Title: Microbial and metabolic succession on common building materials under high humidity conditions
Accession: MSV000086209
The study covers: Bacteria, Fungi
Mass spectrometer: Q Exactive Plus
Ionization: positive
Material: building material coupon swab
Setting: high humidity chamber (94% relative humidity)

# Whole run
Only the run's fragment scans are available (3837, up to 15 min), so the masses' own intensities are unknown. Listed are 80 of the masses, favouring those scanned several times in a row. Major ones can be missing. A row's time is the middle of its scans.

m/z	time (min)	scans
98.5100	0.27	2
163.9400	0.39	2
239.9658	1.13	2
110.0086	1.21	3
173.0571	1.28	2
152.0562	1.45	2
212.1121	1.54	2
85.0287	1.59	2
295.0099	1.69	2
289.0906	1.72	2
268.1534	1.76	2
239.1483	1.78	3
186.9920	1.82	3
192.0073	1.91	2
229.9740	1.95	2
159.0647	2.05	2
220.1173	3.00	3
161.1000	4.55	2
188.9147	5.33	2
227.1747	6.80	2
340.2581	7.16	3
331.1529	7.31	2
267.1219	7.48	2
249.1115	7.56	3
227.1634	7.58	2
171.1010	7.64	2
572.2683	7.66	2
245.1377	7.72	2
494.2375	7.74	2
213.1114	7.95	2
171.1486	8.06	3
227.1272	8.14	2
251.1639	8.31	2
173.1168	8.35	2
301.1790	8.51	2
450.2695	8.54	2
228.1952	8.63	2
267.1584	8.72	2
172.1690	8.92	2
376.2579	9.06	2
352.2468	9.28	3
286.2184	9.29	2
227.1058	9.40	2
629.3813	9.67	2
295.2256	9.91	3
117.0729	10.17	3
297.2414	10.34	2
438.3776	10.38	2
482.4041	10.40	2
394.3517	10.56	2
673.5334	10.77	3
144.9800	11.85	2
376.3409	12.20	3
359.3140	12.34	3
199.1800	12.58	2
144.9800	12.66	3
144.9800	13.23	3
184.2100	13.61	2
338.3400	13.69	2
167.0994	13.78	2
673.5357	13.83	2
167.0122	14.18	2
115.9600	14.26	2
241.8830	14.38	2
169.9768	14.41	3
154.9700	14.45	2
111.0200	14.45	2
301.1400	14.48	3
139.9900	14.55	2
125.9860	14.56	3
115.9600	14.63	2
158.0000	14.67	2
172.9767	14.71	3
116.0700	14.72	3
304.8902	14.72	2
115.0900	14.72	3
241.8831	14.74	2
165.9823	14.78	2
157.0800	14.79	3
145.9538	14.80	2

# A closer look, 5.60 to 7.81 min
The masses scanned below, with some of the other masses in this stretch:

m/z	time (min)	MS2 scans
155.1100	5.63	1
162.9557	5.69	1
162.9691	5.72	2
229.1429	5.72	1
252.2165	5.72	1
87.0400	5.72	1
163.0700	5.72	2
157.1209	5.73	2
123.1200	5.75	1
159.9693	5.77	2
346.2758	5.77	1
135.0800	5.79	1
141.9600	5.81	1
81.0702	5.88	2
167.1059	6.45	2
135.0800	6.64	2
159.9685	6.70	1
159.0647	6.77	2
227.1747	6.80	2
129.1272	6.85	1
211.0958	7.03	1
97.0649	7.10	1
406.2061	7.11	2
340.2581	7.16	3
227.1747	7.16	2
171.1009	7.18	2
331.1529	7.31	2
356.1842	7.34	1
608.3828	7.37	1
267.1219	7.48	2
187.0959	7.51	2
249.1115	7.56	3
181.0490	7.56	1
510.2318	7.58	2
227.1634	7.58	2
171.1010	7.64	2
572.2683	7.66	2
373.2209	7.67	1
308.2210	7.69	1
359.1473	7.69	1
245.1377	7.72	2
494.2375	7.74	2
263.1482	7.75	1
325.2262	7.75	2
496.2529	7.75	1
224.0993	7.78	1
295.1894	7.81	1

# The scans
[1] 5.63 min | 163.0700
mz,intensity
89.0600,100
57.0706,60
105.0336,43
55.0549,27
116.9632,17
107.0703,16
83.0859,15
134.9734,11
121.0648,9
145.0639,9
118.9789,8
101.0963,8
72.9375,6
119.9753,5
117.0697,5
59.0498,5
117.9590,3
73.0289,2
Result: Low-mass fragments fit 107.0703 C4H11O3+, 89.0600 C4H9O2+. Often a marker: 89.0600 (polyethylene glycol unit); isomers are possible. No confident formula. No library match.

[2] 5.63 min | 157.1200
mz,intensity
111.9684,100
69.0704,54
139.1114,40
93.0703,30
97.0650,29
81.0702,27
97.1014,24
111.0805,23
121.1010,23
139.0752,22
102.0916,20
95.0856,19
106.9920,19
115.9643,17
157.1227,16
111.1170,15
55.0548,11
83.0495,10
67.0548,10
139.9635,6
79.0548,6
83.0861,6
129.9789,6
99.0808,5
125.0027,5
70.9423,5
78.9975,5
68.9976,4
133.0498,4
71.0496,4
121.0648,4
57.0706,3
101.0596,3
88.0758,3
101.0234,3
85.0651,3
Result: The ion is C9H17O2+.
Fragment ions: m/z 55.0548 C4H7+; m/z 67.0548 C5H7+ (loss of C4H10O2); m/z 69.0704 C5H9+ (loss of C4H8O2); m/z 79.0548 C6H7+; m/z 81.0702 C6H9+ (loss of C3H8O2); m/z 83.0495 C5H7O+ (loss of C4H10O); m/z 83.0861 C6H11+ (loss of C3H6O2); m/z 93.0703 C7H9+; m/z 95.0856 C7H11+ (loss of C2H6O2); m/z 97.0650 C6H9O+ (loss of C3H8O); m/z 97.1014 C7H13+ (loss of C2H4O2); m/z 99.0808 C6H11O+ (loss of C3H6O); m/z 111.0805 C7H11O+ (loss of C2H6O); m/z 111.1170 C8H15+ (loss of CH2O2); m/z 121.1010 C9H13+ (loss of 2 H2O); m/z 139.1114 C9H15O+ (loss of H2O); m/z 157.1227 C9H17O2+ precursor

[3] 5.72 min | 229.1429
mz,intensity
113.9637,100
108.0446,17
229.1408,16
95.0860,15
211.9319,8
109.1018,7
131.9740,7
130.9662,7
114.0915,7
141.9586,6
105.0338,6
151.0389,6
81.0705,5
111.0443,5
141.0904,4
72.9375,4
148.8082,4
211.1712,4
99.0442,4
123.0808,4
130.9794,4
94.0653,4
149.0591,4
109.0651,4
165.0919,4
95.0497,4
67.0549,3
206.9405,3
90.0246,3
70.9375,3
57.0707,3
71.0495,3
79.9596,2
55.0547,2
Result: Tentative composition C12H21O4+. Another ion of the same compound would help confirm this. Some main peaks are unassigned, so the spectrum may be mixed.

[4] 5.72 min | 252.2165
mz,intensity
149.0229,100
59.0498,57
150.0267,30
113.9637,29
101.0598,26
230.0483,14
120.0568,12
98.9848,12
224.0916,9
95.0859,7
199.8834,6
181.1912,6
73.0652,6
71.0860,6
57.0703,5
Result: Tentative composition C12H30NO4+. The call may need more than this one scan. Some main peaks are unassigned, so the spectrum may be mixed.

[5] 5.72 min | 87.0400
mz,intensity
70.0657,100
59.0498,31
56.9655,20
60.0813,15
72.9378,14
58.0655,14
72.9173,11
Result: No confident formula. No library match.

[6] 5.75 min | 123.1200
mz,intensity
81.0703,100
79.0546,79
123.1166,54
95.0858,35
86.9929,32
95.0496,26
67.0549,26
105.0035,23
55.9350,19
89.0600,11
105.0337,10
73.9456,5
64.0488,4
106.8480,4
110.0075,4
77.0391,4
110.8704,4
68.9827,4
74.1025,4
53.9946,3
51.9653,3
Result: No confident formula. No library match.

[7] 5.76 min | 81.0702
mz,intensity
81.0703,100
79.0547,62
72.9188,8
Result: The ion is C6H9+.

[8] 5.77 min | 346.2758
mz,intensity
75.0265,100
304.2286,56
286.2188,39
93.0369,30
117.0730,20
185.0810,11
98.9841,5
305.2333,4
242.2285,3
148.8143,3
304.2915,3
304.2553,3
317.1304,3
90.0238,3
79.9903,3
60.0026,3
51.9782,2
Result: Mass differences fit C3H6 to 304.2286. Formula candidates: C19H40NO2S+, score 0.12. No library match.

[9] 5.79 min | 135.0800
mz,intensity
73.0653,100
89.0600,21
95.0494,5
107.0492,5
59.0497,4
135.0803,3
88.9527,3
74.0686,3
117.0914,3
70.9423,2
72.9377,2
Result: The ion is C9H11O+.

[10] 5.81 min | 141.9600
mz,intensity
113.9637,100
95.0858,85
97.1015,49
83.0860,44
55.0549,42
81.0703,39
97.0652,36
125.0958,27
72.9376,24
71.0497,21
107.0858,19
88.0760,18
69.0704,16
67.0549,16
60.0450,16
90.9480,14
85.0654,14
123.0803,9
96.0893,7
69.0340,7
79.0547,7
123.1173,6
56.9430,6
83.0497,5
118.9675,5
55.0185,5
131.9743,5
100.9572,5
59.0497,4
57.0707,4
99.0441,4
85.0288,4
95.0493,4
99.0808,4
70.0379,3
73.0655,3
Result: No confident formula. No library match.

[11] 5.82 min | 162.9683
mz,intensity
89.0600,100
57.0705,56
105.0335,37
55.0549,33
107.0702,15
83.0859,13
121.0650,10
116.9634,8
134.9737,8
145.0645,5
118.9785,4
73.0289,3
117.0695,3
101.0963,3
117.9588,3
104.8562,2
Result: No confident formula. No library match.

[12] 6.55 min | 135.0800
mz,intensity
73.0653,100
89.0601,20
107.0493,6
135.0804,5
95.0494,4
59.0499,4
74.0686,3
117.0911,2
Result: The ion is C9H11O+.

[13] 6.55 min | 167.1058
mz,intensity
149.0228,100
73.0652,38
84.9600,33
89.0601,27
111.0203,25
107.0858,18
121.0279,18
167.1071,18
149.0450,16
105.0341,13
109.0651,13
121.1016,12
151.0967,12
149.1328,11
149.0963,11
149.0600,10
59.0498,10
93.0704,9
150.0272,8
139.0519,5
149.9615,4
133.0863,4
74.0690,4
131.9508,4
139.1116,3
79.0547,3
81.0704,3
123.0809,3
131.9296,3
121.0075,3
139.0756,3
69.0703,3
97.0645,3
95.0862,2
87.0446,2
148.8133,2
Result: C10H15O2+; most likely C10H14O2 as [M+H]+. No structure assigned. Some main peaks are unassigned, so the spectrum may be mixed.

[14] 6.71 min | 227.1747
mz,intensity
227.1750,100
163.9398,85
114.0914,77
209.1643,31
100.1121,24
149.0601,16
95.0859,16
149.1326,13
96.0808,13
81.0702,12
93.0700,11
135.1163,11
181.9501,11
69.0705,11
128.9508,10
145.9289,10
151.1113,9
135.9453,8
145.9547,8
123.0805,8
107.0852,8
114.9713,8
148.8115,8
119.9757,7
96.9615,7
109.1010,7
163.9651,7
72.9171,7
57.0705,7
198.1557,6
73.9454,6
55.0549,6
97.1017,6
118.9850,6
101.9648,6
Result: The ion is C12H23N2O2+.
Fragment ions: m/z 55.0549 C4H7+; m/z 57.0705 C4H9+; m/z 69.0705 C5H9+; m/z 81.0702 C6H9+; m/z 93.0700 C7H9+; m/z 95.0859 C7H11+; m/z 96.0808 C6H10N+; m/z 97.1017 C7H13+; m/z 100.1121 C6H14N+; m/z 107.0852 C8H11+; m/z 109.1010 C8H13+; m/z 114.0914 C6H12NO+; m/z 123.0805 C8H11O+; m/z 135.1163 C10H15+ (loss of C2H8N2O2); m/z 149.1326 C11H17+ (loss of CH6N2O2); m/z 151.1113 C10H15O+ (loss of C2H8N2O); m/z 209.1643 C12H21N2O+ (loss of H2O); m/z 227.1750 C12H23N2O2+ precursor

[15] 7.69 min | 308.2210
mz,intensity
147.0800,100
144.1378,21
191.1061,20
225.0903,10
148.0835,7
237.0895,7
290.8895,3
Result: C18H30NO3+; most likely C18H29NO3 as [M+H]+. No structure assigned.
Fragment ions: m/z 144.1378 C8H18NO+; m/z 147.0800 C10H11O+; m/z 191.1061 C12H15O2+

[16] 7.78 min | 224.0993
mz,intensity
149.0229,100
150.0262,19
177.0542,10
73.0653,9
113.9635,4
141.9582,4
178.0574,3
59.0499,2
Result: Likely Diethyl phthalate, CCOC(=O)c1ccccc1C(=O)OCC (C12H14O4, [M+H]+). Likely class: Benzene and substituted derivatives. The selected precursor is its M+1 isotope peak.

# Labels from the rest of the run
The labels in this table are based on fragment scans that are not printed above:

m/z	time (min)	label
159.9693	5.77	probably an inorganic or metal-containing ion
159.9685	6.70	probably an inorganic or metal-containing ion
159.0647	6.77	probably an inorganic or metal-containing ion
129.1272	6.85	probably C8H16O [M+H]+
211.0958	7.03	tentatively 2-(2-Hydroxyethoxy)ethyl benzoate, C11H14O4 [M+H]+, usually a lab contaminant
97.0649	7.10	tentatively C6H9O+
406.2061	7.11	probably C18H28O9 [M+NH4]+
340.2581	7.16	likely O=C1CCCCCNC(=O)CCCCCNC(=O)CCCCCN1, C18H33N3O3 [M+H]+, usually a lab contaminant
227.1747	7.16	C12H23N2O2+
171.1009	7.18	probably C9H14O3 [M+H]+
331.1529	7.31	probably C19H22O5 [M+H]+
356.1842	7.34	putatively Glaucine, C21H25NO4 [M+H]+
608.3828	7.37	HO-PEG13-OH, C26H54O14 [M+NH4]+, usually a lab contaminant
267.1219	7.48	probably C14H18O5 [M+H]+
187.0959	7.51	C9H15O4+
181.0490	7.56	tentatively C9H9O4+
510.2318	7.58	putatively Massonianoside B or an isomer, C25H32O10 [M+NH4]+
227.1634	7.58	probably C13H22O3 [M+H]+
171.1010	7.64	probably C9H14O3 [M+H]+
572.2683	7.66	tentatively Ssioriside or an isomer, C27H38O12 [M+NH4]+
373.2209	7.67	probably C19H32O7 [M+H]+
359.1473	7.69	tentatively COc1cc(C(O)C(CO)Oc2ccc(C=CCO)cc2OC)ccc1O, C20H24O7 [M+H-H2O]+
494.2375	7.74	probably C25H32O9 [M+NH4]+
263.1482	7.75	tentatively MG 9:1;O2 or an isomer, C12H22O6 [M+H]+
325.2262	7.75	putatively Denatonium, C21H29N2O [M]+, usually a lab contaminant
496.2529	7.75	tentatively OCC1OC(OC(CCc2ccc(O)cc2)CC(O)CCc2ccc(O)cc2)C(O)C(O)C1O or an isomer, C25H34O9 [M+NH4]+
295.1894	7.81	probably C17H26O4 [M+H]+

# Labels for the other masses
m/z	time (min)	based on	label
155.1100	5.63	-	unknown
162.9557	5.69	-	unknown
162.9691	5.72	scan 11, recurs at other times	unknown (perhaps background, or a peak's tail)
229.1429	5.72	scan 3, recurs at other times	tentatively C12H21O4+ (the spectrum may be mixed) (perhaps background, or a peak's tail)
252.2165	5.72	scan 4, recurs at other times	tentatively C12H30NO4+ (the spectrum may be mixed) (perhaps background, or a peak's tail)
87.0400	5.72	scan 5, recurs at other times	unknown (perhaps background, or a peak's tail)
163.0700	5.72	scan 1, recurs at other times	unknown (perhaps background, or a peak's tail)
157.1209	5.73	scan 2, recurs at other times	C9H17O2+ (perhaps background, or a peak's tail)
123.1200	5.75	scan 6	unknown
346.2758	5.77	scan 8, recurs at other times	unknown (perhaps background, or a peak's tail)
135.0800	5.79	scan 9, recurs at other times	probably C9H11O+ (perhaps background, or a peak's tail)
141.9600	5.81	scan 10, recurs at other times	unknown (perhaps background, or a peak's tail)
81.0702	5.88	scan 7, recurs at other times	probably C6H9+ (perhaps background, or a peak's tail)
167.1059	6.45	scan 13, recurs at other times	probably C10H14O2 [M+H]+ (the spectrum may be mixed) (perhaps background, or a peak's tail)
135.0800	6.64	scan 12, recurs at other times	probably C9H11O+ (perhaps background, or a peak's tail)
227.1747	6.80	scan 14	C12H23N2O2+
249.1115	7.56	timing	probably [M+H-H2O]+ of the molecule that gives 267.1219 (C14H18O5)
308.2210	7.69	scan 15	probably C18H29NO3 [M+H]+
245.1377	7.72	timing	probably [M+H-H2O]+ of the molecule that gives 263.1482 (tentatively MG 9:1;O2 or an isomer)
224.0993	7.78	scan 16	perhaps an isotope peak of C12H15O4+

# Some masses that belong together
- At 7.48 min, 2 masses probably come from one molecule, C14H18O5: 267.1219 [M+H]+ and 249.1115 [M+H-H2O]+.
- At 7.75 min, 2 masses probably come from one molecule, tentatively MG 9:1;O2 or an isomer (C12H22O6): 263.1482 [M+H]+ and 245.1377 [M+H-H2O]+.